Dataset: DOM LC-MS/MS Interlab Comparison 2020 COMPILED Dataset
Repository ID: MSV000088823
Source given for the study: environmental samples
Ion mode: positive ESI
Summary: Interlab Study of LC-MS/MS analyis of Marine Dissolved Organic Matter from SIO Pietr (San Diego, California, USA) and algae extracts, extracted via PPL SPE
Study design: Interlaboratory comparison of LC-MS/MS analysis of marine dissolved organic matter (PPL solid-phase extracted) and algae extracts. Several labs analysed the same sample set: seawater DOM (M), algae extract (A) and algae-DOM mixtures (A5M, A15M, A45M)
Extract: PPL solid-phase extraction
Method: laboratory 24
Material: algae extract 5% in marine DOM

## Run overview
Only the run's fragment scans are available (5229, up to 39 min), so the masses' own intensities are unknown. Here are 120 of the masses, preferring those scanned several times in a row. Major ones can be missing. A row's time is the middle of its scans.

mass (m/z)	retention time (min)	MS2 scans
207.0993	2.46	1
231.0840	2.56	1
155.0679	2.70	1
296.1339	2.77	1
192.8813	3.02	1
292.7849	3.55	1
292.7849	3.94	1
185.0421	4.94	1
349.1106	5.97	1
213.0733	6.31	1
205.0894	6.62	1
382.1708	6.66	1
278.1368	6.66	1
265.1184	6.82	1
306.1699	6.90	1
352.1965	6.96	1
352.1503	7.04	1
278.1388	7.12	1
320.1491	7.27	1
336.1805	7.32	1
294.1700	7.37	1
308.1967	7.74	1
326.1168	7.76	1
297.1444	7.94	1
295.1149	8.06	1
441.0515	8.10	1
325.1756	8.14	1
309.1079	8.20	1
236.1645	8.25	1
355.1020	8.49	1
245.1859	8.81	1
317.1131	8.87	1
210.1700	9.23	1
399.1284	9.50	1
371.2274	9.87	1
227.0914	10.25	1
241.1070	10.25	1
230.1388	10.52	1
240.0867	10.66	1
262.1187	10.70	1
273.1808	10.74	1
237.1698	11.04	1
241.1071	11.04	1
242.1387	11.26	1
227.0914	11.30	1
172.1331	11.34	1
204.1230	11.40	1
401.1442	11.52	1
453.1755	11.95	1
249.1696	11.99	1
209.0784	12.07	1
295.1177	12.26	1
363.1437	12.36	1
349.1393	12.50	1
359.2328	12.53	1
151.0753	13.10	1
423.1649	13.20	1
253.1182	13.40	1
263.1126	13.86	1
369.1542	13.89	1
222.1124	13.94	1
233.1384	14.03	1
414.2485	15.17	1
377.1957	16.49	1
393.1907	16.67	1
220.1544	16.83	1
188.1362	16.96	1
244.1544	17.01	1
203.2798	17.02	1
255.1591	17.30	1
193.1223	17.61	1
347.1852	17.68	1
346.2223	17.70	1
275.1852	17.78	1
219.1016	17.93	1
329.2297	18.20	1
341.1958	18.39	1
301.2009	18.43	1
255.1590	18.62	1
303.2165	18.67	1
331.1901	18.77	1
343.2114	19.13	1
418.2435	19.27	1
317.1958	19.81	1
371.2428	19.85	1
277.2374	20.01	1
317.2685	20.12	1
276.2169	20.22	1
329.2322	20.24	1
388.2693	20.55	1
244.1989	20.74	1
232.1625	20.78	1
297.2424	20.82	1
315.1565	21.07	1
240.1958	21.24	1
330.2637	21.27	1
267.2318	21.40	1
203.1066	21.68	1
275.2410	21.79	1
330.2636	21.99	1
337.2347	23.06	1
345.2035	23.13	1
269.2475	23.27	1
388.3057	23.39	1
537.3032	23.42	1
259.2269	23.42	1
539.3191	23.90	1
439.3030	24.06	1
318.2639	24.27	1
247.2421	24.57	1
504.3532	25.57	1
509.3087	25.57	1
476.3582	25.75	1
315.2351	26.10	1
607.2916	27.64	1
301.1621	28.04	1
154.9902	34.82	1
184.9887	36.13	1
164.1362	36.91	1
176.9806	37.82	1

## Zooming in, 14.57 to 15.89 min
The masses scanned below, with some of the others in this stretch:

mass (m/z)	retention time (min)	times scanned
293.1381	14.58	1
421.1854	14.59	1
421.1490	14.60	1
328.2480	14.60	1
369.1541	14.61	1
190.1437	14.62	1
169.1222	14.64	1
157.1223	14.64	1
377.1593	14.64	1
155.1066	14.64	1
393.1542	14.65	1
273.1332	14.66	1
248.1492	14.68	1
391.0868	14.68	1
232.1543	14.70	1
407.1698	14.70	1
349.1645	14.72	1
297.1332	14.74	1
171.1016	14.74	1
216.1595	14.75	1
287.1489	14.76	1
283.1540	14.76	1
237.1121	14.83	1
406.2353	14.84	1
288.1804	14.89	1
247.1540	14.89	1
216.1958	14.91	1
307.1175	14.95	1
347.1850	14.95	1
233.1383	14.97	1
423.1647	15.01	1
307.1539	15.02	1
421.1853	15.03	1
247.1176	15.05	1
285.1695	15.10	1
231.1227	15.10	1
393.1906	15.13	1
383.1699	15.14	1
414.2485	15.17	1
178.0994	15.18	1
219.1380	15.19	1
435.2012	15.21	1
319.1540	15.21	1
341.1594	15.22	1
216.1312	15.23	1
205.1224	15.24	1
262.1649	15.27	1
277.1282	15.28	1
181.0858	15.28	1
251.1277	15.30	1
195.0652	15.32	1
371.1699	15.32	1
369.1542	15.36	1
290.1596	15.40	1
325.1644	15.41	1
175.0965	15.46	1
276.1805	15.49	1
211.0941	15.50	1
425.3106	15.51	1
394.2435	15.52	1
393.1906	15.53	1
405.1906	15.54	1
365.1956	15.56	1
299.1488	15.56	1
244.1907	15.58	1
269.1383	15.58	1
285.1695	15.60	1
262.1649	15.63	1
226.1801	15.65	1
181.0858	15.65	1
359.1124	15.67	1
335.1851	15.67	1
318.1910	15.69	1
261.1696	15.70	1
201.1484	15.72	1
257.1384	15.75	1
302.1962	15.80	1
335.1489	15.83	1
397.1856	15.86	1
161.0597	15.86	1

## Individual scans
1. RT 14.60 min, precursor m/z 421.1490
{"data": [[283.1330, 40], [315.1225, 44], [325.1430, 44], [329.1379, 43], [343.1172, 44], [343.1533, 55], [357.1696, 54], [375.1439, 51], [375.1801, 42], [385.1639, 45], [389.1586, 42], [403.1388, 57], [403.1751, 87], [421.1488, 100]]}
Tentative composition C21H25O9+. The call may need more than this one scan. Confidence 0.54.
Peak assignments: 283.1330 C18H19O3+; 315.1225 C18H19O5+; 325.1430 C20H21O4+ (loss of CH4O5); 329.1379 C19H21O5+ (loss of C2H4O4); 343.1172 C19H19O6+ (loss of C2H6O3); 343.1533 C20H23O5+ (loss of CH2O4); 375.1439 C20H23O7+ (loss of CH2O2); 403.1388 C21H23O8+ (loss of H2O); 421.1488 precursor

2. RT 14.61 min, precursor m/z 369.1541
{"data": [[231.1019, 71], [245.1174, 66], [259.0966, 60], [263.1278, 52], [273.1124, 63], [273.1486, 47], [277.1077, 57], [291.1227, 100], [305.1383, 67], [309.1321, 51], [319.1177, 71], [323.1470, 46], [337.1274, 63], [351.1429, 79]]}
Likely formula C18H24O8 ([M+H]+, ion C18H25O8+). Confidence 0.92.
Peak assignments: 231.1019 C14H15O3+; 245.1174 C15H17O3+; 259.0966 C15H15O4+; 263.1278 C15H19O4+; 273.1124 C16H17O4+; 273.1486 C17H21O3+ (loss of CH4O5); 277.1077 C15H17O5+ (loss of C3H8O3); 291.1227 C16H19O5+ (loss of C2H6O3); 305.1383 C17H21O5+ (loss of CH2O2 + H2O); 319.1177 C17H19O6+; 337.1274 C17H21O7+ (loss of CH4O)

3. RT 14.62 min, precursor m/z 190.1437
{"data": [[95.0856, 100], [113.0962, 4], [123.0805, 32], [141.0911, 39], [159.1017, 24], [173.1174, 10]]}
Ion formula C9H20NO3+; adduct and structure open. Confidence 1.00.
Peak assignments: 95.0856 C7H11+; 123.0805 C8H11O+; 141.0911 C8H13O2+; 159.1017 C8H15O3+ (loss of CH5N); 173.1174 C9H17O3+ (loss of NH3)

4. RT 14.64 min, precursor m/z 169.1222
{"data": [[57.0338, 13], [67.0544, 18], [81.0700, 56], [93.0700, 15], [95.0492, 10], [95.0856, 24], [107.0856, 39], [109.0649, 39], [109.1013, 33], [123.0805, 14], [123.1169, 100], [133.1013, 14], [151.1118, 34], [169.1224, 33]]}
Ion formula C10H17O2+; adduct and structure open. Confidence 1.00.
Peak assignments: 57.0338 C3H5O+; 67.0544 C5H7+; 81.0700 C6H9+ (loss of C4H8O2); 93.0700 C7H9+ (loss of C3H8O2); 95.0492 C6H7O+ (loss of C4H10O); 95.0856 C7H11+ (loss of C3H6O2); 107.0856 C8H11+ (loss of C2H6O2); 109.0649 C7H9O+ (loss of C3H8O); 109.1013 C8H13+ (loss of C2H4O2); 123.0805 C8H11O+ (loss of C2H6O); 123.1169 C9H15+ (loss of CH2O2); 133.1013 C10H13+ (loss of 2 H2O); 151.1118 C10H15O+ (loss of H2O); 169.1224 precursor

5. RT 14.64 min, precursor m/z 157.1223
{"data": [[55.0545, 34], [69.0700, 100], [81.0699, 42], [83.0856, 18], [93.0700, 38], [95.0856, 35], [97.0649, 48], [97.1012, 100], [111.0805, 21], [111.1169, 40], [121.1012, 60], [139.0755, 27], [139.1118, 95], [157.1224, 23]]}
Likely formula C9H16O2 ([M+H]+, ion C9H17O2+). Confidence 0.93. Likely class: Lactones.
Peak assignments: 55.0545 C4H7+; 69.0700 C5H9+ (loss of C4H8O2); 81.0699 C6H9+ (loss of C3H8O2); 83.0856 C6H11+ (loss of C3H6O2); 93.0700 C7H9+; 95.0856 C7H11+ (loss of C2H6O2); 97.0649 C6H9O+ (loss of C3H8O); 97.1012 C7H13+ (loss of C2H4O2); 111.0805 C7H11O+ (loss of C2H6O); 111.1169 C8H15+ (loss of CH2O2); 121.1012 C9H13+ (loss of 2 H2O); 139.1118 C9H15O+ (loss of H2O); 157.1224 precursor
Candidates for C9H16O2 [M+H]+, with the chance of each: Delta-nonalactone, CCCCC1CCCC(=O)O1, p=10%; Allyl hexanoate, C=CCOC(=O)CCCCC, p=8%; Hept-trans-2-en-1-yl acetate, CCCCC=CCOC(C)=O, p=6%; 8-ethyloxocan-2-one, CCC1CCCCCC(=O)O1, p=6%; -Nonanolactone, CCCCCC1CCC(=O)O1, p=5%; something else, p=65%

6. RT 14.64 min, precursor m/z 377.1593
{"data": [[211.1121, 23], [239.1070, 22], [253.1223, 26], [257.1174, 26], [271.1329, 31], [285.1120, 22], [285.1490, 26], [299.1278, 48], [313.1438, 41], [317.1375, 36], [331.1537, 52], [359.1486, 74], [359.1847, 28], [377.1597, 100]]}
Ion formula C20H25O7+; adduct and structure open. Confidence 0.99.
Peak assignments: 211.1121 C15H15O+; 239.1070 C16H15O2+; 253.1223 C17H17O2+; 257.1174 C16H17O3+; 271.1329 C17H19O3+; 285.1120 C17H17O4+ (loss of C3H8O3); 285.1490 C18H21O3+ (loss of C2H4O4); 299.1278 C18H19O4+ (loss of C2H6O3); 313.1438 C19H21O4+ (loss of CH2O2 + H2O); 331.1537 C19H23O5+ (loss of CH2O2); 359.1486 C20H23O6+ (loss of H2O); 377.1597 precursor

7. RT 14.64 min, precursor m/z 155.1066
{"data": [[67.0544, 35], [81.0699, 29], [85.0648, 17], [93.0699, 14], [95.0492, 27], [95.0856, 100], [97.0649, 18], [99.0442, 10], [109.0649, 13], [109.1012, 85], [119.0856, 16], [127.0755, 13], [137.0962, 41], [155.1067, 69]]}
Likely formula C9H14O2 ([M+H]+, ion C9H15O2+). Confidence 0.82.
Peak assignments: 67.0544 C5H7+ (loss of C4H8O2); 81.0699 C6H9+ (loss of C3H6O2); 85.0648 C5H9O+ (loss of C4H6O); 93.0699 C7H9+ (loss of C2H6O2); 95.0492 C6H7O+ (loss of C3H8O); 95.0856 C7H11+ (loss of C2H4O2); 97.0649 C6H9O+ (loss of C3H6O); 99.0442 C5H7O2+ (loss of C4H8); 109.0649 C7H9O+ (loss of C2H6O); 109.1012 C8H13+ (loss of CH2O2); 119.0856 C9H11+ (loss of 2 H2O); 127.0755 C7H11O2+ (loss of C2H4); 137.0962 C9H13O+ (loss of H2O); 155.1067 precursor
Candidates for C9H14O2 [M+H]+, with the chance of each: 5-pent-1-enyloxolan-2-one, CCCC=CC1CCC(=O)O1, p=18%; something else, p=82%

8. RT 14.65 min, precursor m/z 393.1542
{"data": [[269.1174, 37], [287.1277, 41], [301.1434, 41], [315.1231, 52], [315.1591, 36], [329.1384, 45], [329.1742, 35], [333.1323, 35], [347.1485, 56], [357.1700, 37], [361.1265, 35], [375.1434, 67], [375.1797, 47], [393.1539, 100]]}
Likely formula C20H24O8 ([M+H]+, ion C20H25O8+). Confidence 0.87.
Peak assignments: 269.1174 C17H17O3+; 287.1277 C17H19O4+; 301.1434 C18H21O4+ (loss of C2H4O4); 315.1231 C18H19O5+ (loss of C2H6O3); 315.1591 C19H23O4+ (loss of CH2O4); 329.1384 C19H21O5+ (loss of CH2O2 + H2O); 347.1485 C19H23O6+ (loss of CH2O2); 375.1434 C20H23O7+ (loss of H2O); 393.1539 precursor

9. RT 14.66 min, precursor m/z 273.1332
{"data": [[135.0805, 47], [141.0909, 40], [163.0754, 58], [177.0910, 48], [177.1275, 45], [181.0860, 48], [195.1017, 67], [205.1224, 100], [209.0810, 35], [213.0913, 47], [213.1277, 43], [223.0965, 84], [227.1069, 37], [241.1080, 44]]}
Likely formula C13H20O6 ([M+H]+, ion C13H21O6+). Confidence 0.86.
Peak assignments: 135.0805 C9H11O+; 141.0909 C8H13O2+; 163.0754 C10H11O2+; 177.0910 C11H13O2+; 177.1275 C12H17O+ (loss of CH4O5); 181.0860 C10H13O3+ (loss of C3H8O3); 195.1017 C11H15O3+ (loss of C2H6O3); 209.0810 C11H13O4+; 223.0965 C12H15O4+; 241.1080 C12H17O5+ (loss of CH4O)

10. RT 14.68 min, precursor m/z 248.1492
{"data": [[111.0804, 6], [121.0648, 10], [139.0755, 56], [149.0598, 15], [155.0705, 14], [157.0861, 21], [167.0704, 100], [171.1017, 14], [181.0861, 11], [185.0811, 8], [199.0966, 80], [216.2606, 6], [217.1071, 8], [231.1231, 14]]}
Likely formula C11H18O5 ([M+NH4]+, ion C11H22NO5+). Confidence 0.99.
Peak assignments: 111.0804 C7H11O+; 121.0648 C8H9O+; 139.0755 C8H11O2+; 149.0598 C9H9O2+; 155.0705 C8H11O3+; 157.0861 C8H13O3+ (loss of C3H9NO2); 167.0704 C9H11O3+; 171.1017 C9H15O3+ (loss of C2H7NO2); 181.0861 C10H13O3+; 185.0811 C9H13O4+; 199.0966 C10H15O4+; 217.1071 C10H17O5+ (loss of CH5N); 231.1231 C11H19O5+ (loss of NH3)

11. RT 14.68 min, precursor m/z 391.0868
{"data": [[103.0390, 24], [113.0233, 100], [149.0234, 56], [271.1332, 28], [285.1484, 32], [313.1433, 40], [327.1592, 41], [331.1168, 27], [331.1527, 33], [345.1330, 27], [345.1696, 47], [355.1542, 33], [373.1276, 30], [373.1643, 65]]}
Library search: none. Formula: undetermined. Fragments with one fitting formula: 113.0233 C5H5O3+, 103.0390 C4H7O3+.

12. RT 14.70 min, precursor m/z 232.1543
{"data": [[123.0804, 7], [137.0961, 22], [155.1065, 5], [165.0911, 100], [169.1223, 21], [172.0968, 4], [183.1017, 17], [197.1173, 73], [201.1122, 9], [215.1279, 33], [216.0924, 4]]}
Ion formula C11H22NO4+; adduct and structure open. Confidence 1.00.
Peak assignments: 123.0804 C8H11O+; 137.0961 C9H13O+; 155.1065 C9H15O2+ (loss of C2H7NO2); 165.0911 C10H13O2+; 169.1223 C10H17O2+ (loss of CH5NO2); 183.1017 C10H15O3+; 197.1173 C11H17O3+ (loss of H2O + NH3); 201.1122 C10H17O4+ (loss of CH5N); 215.1279 C11H19O4+ (loss of NH3)

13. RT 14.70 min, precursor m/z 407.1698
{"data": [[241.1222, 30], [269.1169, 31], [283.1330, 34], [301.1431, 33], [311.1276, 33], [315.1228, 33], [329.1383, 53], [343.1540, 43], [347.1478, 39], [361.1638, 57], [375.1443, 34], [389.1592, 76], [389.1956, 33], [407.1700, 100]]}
Likely formula C21H26O8 ([M+H]+, ion C21H27O8+). Confidence 0.84.
Peak assignments: 241.1222 C16H17O2+; 269.1169 C17H17O3+; 283.1330 C18H19O3+; 301.1431 C18H21O4+; 311.1276 C19H19O4+; 315.1228 C18H19O5+ (loss of C3H8O3); 329.1383 C19H21O5+ (loss of C2H6O3); 343.1540 C20H23O5+ (loss of CH2O2 + H2O); 361.1638 C20H25O6+ (loss of CH2O2); 375.1443 C20H23O7+ (loss of CH4O); 389.1592 C21H25O7+ (loss of H2O); 407.1700 precursor

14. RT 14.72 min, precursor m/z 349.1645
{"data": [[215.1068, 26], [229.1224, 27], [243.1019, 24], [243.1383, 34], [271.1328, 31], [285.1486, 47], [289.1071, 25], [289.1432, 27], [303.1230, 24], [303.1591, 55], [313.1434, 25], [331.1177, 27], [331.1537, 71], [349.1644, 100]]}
Likely formula C19H24O6 ([M+H]+, ion C19H25O6+). Confidence 0.71.
Peak assignments: 215.1068 C14H15O2+; 229.1224 C15H17O2+; 243.1019 C15H15O3+; 243.1383 C16H19O2+; 271.1328 C17H19O3+ (loss of C2H6O3); 285.1486 C18H21O3+ (loss of CH2O2 + H2O); 289.1071 C16H17O5+ (loss of C3H8O); 289.1432 C17H21O4+ (loss of C2H4O2); 303.1230 C17H19O5+ (loss of C2H6O); 303.1591 C18H23O4+ (loss of CH2O2); 313.1434 C19H21O4+ (loss of 2 H2O); 331.1537 C19H23O5+ (loss of H2O); 349.1644 precursor

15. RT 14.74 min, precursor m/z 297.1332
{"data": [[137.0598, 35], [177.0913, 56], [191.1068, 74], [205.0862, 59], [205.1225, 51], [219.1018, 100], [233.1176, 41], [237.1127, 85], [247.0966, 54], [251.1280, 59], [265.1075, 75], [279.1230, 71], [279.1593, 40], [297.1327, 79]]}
Likely formula C15H20O6 ([M+H]+, ion C15H21O6+). Confidence 0.91.
Peak assignments: 137.0598 C8H9O2+; 177.0913 C11H13O2+; 191.1068 C12H15O2+; 205.0862 C12H13O3+ (loss of C3H8O3); 205.1225 C13H17O2+ (loss of C2H4O4); 219.1018 C13H15O3+ (loss of C2H6O3); 233.1176 C14H17O3+ (loss of CH2O2 + H2O); 237.1127 C13H17O4+ (loss of C2H4O2); 247.0966 C14H15O4+; 251.1280 C14H19O4+ (loss of CH2O2); 265.1075 C14H17O5+ (loss of CH4O); 279.1230 C15H19O5+ (loss of H2O); 297.1327 precursor

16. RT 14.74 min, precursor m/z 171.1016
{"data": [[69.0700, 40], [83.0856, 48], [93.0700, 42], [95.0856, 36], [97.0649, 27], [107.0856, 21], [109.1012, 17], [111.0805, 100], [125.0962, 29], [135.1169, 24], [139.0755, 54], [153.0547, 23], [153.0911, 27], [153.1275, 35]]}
Ion formula C9H15O3+; adduct and structure open. Confidence 1.00.
Peak assignments: 69.0700 C5H9+; 83.0856 C6H11+ (loss of C3H4O3); 93.0700 C7H9+ (loss of C2H6O3); 95.0856 C7H11+ (loss of C2H4O3); 97.0649 C6H9O+ (loss of C3H6O2); 107.0856 C8H11+ (loss of CH2O2 + H2O); 109.1012 C8H13+ (loss of CH2O3); 111.0805 C7H11O+ (loss of C2H4O2); 125.0962 C8H13O+ (loss of CH2O2); 139.0755 C8H11O2+ (loss of CH4O); 153.0911 C9H13O2+ (loss of H2O)

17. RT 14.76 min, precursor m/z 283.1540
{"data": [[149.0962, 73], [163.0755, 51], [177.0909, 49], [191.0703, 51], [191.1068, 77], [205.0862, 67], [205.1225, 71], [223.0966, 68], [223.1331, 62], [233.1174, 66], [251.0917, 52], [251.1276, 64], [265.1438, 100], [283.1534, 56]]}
Ion formula C15H23O5+; adduct and structure open. Confidence 1.00.
Peak assignments: 149.0962 C10H13O+; 163.0755 C10H11O2+; 177.0909 C11H13O2+; 191.1068 C12H15O2+ (loss of C3H8O3); 205.0862 C12H13O3+; 205.1225 C13H17O2+ (loss of C2H6O3); 223.0966 C12H15O4+ (loss of C3H8O); 223.1331 C13H19O3+ (loss of C2H4O2); 233.1174 C14H17O3+; 251.1276 C14H19O4+ (loss of CH4O); 265.1438 C15H21O4+ (loss of H2O); 283.1534 precursor

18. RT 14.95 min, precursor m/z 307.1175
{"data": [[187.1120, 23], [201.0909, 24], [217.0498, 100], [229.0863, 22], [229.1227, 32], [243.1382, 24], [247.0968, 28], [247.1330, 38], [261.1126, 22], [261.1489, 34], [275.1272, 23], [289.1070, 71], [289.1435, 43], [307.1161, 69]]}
Ion formula C16H19O6+; adduct and structure open. Confidence 0.99.
Peak assignments: 187.1120 C13H15O+; 201.0909 C13H13O2+; 217.0498 C12H9O4+ (loss of C4H10O2); 229.0863 C14H13O3+ (loss of C2H6O3); 229.1227 C15H17O2+ (loss of CH2O4); 247.0968 C14H15O4+ (loss of C2H4O2); 261.1126 C15H17O4+ (loss of CH2O2); 289.1070 C16H17O5+ (loss of H2O); 307.1161 precursor

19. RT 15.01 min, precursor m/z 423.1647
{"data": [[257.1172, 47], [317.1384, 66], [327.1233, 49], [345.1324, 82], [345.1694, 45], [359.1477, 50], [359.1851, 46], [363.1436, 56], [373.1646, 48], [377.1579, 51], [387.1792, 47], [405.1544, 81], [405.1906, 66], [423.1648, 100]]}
Likely formula C21H26O9 ([M+H]+, ion C21H27O9+). Confidence 0.87.
Peak assignments: 257.1172 C16H17O3+; 317.1384 C18H21O5+; 327.1233 C19H19O5+; 345.1694 C20H25O5+ (loss of CH2O4); 363.1436 C19H23O7+ (loss of C2H4O2); 405.1544 C21H25O8+ (loss of H2O); 423.1648 precursor

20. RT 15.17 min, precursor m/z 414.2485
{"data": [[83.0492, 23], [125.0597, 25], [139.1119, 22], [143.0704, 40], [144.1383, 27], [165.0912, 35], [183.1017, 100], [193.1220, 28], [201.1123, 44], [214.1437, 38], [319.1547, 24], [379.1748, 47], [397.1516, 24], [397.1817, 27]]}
Likely formula C21H35NO7 ([M+H]+, ion C21H36NO7+). Confidence 0.83.
Peak assignments: 83.0492 C5H7O+; 125.0597 C7H9O2+; 139.1119 C9H15O+; 143.0704 C7H11O3+; 144.1383 C8H18NO+; 165.0912 C10H13O2+; 183.1017 C10H15O3+; 193.1220 C12H17O2+; 201.1123 C10H17O4+; 214.1437 C11H20NO3+; 319.1547 C18H23O5+

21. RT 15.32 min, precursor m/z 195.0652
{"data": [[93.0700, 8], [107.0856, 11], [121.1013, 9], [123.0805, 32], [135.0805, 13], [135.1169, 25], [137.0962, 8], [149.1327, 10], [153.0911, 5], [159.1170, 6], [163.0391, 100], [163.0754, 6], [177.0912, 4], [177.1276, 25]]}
Likely formula C10H10O4 ([M+H]+, ion C10H11O4+). Confidence 1.00.
Peak assignments: 93.0700 C7H9+; 107.0856 C8H11+ (loss of C2O4); 123.0805 C8H11O+ (loss of C2O3); 163.0391 C9H7O3+ (loss of CH4O)
Candidates for C10H10O4 [M+H]+, with the chance of each: Dimethyl phthalate, COC(=O)c1ccccc1C(=O)OC, p=23%; something else, p=77%

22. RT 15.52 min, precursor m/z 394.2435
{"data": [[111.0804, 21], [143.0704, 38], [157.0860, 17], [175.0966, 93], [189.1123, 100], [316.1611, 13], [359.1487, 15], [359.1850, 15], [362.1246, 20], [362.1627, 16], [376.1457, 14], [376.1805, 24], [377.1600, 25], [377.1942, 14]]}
Tentative composition C18H36NO8+. Confidence 0.82.
Peak assignments: 111.0804 C7H11O+; 143.0704 C7H11O3+; 157.0860 C8H13O3+; 175.0966 C8H15O4+; 189.1123 C9H17O4+

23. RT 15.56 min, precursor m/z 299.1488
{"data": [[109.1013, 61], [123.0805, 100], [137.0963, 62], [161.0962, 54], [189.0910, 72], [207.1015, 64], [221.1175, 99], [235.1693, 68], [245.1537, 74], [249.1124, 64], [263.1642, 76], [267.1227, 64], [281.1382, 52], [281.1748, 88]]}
Likely formula C15H22O6 ([M+H]+, ion C15H23O6+). Confidence 0.86.
Peak assignments: 109.1013 C8H13+; 123.0805 C8H11O+; 137.0963 C9H13O+; 161.0962 C11H13O+; 189.0910 C12H13O2+; 207.1015 C12H15O3+ (loss of C3H8O3); 221.1175 C13H17O3+ (loss of C2H6O3); 249.1124 C14H17O4+; 267.1227 C14H19O5+ (loss of CH4O); 281.1382 C15H21O5+ (loss of H2O)

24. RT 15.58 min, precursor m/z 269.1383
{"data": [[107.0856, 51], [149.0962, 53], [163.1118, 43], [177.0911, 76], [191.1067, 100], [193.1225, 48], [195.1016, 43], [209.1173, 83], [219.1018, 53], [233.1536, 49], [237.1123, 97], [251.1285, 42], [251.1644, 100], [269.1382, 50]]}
Likely formula C14H20O5 ([M+H]+, ion C14H21O5+). Confidence 0.88.
Peak assignments: 107.0856 C8H11+; 149.0962 C10H13O+; 163.1118 C11H15O+; 177.0911 C11H13O2+ (loss of C3H8O3); 191.1067 C12H15O2+ (loss of C2H6O3); 193.1225 C12H17O2+ (loss of C2H4O3); 195.1016 C11H15O3+ (loss of C3H6O2); 209.1173 C12H17O3+ (loss of C2H4O2); 219.1018 C13H15O3+; 237.1123 C13H17O4+ (loss of CH4O); 251.1285 C14H19O4+ (loss of H2O); 269.1382 precursor

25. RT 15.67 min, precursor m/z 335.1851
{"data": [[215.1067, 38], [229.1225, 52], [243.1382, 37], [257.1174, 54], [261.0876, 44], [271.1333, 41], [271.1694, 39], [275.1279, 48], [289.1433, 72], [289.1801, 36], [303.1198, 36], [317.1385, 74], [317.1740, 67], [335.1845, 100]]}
Ion formula C19H27O5+; adduct and structure open. Confidence 1.00.
Peak assignments: 215.1067 C14H15O2+; 229.1225 C15H17O2+; 243.1382 C16H19O2+ (loss of C3H8O3); 257.1174 C16H17O3+; 271.1333 C17H19O3+; 271.1694 C18H23O2+ (loss of CH2O2 + H2O); 275.1279 C16H19O4+ (loss of C3H8O); 289.1433 C17H21O4+ (loss of C2H6O); 289.1801 C18H25O3+ (loss of CH2O2); 317.1740 C19H25O4+ (loss of H2O); 335.1845 precursor

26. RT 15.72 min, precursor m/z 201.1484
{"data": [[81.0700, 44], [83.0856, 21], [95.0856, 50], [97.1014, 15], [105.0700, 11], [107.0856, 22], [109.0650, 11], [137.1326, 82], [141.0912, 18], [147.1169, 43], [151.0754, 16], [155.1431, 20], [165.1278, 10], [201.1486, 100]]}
Level 3: related to FA 12:1;O, with -CH2 (-14.0157 Da). So [M+H]+ of C11H20O3. The scaffold is a hypothesis.
Peak assignments: 81.0700 C6H9+; 83.0856 C6H11+; 95.0856 C7H11+; 97.1014 C7H13+; 105.0700 C8H9+; 107.0856 C8H11+; 109.0650 C7H9O+; 137.1326 C10H17+ (loss of CH2O2 + H2O); 147.1169 C11H15+ (loss of 3 H2O); 155.1431 C10H19O+ (loss of CH2O2); 165.1278 C11H17O+ (loss of 2 H2O); 201.1486 precursor

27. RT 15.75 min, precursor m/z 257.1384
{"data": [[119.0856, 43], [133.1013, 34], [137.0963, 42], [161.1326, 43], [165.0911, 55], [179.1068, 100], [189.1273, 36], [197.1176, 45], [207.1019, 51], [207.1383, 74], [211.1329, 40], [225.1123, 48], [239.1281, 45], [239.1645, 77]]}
Likely formula C13H20O5 ([M+H]+, ion C13H21O5+). Confidence 0.82.
Peak assignments: 119.0856 C9H11+; 133.1013 C10H13+; 137.0963 C9H13O+; 161.1326 C12H17+ (loss of CH4O5); 165.0911 C10H13O2+ (loss of C3H8O3); 179.1068 C11H15O2+ (loss of C2H6O3); 197.1176 C11H17O3+ (loss of C2H4O2); 207.1019 C12H15O3+; 211.1329 C12H19O3+ (loss of CH2O2); 225.1123 C12H17O4+ (loss of CH4O); 239.1281 C13H19O4+ (loss of H2O)

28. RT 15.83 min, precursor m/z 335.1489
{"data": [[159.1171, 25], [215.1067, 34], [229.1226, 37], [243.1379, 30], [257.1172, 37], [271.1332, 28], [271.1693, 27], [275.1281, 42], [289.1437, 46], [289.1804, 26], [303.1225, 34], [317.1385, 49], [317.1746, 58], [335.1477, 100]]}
Ion formula C18H23O6+; adduct and structure open. Confidence 0.99.
Peak assignments: 159.1171 C12H15+; 215.1067 C14H15O2+; 229.1226 C15H17O2+; 243.1379 C16H19O2+ (loss of C2H4O4); 257.1172 C16H17O3+ (loss of C2H6O3); 271.1332 C17H19O3+ (loss of CH2O2 + H2O); 275.1281 C16H19O4+ (loss of C2H4O2); 289.1437 C17H21O4+ (loss of CH2O2); 303.1225 C17H19O5+ (loss of CH4O); 317.1385 C18H21O5+ (loss of H2O); 335.1477 precursor

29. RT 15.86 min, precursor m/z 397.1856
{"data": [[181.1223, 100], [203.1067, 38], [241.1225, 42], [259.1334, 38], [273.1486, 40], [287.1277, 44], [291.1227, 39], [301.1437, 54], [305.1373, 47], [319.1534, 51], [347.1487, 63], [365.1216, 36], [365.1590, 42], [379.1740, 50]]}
Likely formula C20H28O8 ([M+H]+, ion C20H29O8+). Confidence 0.93.
Peak assignments: 181.1223 C11H17O2+; 203.1067 C13H15O2+; 259.1334 C16H19O3+; 273.1486 C17H21O3+; 287.1277 C17H19O4+; 291.1227 C16H19O5+; 301.1437 C18H21O4+; 319.1534 C18H23O5+ (loss of C2H6O3); 347.1487 C19H23O6+; 365.1590 C19H25O7+ (loss of CH4O)

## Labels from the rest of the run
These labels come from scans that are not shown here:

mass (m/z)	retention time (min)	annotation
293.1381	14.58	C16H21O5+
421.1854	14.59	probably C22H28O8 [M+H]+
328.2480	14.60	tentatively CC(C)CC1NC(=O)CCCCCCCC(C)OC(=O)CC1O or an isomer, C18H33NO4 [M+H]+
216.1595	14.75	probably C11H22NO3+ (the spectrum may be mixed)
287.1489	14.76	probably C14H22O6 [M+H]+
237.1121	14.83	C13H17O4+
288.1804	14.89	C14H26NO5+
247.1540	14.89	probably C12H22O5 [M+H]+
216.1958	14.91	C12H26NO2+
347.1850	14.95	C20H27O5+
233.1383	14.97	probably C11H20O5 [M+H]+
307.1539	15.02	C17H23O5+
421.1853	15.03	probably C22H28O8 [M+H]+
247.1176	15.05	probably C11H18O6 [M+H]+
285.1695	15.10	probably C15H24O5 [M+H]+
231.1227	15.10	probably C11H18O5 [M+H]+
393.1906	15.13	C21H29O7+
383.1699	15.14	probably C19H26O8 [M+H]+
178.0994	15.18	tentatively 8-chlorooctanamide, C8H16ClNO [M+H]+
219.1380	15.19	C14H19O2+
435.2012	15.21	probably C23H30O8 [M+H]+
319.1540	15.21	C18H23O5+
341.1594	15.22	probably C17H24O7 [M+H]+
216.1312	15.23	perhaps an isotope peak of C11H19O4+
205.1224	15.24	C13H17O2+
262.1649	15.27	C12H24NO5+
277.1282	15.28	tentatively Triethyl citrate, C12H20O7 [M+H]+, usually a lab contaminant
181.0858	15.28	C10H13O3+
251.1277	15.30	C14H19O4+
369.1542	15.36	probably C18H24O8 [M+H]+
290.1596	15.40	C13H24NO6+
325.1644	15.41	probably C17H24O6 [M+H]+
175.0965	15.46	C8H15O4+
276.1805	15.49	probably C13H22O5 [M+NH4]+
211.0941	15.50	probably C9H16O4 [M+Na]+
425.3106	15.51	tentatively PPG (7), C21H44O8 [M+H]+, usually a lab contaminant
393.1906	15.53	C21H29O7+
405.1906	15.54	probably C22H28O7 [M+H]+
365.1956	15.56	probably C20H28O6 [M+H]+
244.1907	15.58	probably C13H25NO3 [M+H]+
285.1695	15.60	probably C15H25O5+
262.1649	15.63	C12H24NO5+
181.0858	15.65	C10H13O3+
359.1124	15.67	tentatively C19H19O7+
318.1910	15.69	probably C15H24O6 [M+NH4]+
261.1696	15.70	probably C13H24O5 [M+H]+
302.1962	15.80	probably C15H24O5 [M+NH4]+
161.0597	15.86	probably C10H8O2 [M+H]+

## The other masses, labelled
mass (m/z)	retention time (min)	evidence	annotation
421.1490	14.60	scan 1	tentatively C21H25O9+
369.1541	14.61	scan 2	probably C18H24O8 [M+H]+
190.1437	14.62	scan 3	C9H20NO3+
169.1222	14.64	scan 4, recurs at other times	C10H17O2+ (perhaps background, or a peak's tail)
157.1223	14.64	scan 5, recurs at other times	probably C9H16O2 [M+H]+ (perhaps background, or a peak's tail)
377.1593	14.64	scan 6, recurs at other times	C20H25O7+ (perhaps background, or a peak's tail)
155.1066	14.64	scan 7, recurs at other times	probably C9H14O2 [M+H]+ (perhaps background, or a peak's tail)
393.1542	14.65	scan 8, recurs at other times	probably C20H24O8 [M+H]+ (perhaps background, or a peak's tail)
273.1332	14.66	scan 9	probably C13H20O6 [M+H]+
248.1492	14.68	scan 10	probably C11H18O5 [M+NH4]+
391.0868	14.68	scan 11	unknown
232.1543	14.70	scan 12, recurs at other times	C11H22NO4+ (perhaps background, or a peak's tail)
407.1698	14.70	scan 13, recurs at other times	probably C21H26O8 [M+H]+ (perhaps background, or a peak's tail)
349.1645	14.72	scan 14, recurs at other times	probably C19H24O6 [M+H]+ (perhaps background, or a peak's tail)
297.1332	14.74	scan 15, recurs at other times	probably C15H20O6 [M+H]+ (perhaps background, or a peak's tail)
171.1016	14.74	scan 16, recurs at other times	C9H15O3+ (perhaps background, or a peak's tail)
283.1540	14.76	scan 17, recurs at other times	C15H23O5+ (perhaps background, or a peak's tail)
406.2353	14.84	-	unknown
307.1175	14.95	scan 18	C16H19O6+
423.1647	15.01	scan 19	probably C21H26O9 [M+H]+
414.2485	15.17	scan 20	probably C21H35NO7 [M+H]+
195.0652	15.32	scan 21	probably C10H10O4 [M+H]+
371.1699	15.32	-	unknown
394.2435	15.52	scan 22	tentatively C18H36NO8+
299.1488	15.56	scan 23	probably C15H22O6 [M+H]+
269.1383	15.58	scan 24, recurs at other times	probably C14H20O5 [M+H]+ (perhaps background, or a peak's tail)
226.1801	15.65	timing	probably [M+H-H2O]+ of the molecule that gives 244.1907 (C13H25NO3)
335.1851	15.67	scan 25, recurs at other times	C19H27O5+ (perhaps background, or a peak's tail)
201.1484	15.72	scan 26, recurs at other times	probably C11H20O3 [M+H]+ (perhaps background, or a peak's tail)
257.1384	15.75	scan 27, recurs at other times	probably C13H20O5 [M+H]+ (perhaps background, or a peak's tail)
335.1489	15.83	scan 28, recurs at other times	C18H23O6+ (perhaps background, or a peak's tail)
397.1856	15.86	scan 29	probably C20H28O8 [M+H]+

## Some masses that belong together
- At 15.58 min, 2 masses probably come from one molecule, C13H25NO3: 244.1907 [M+H]+ and 226.1801 [M+H-H2O]+.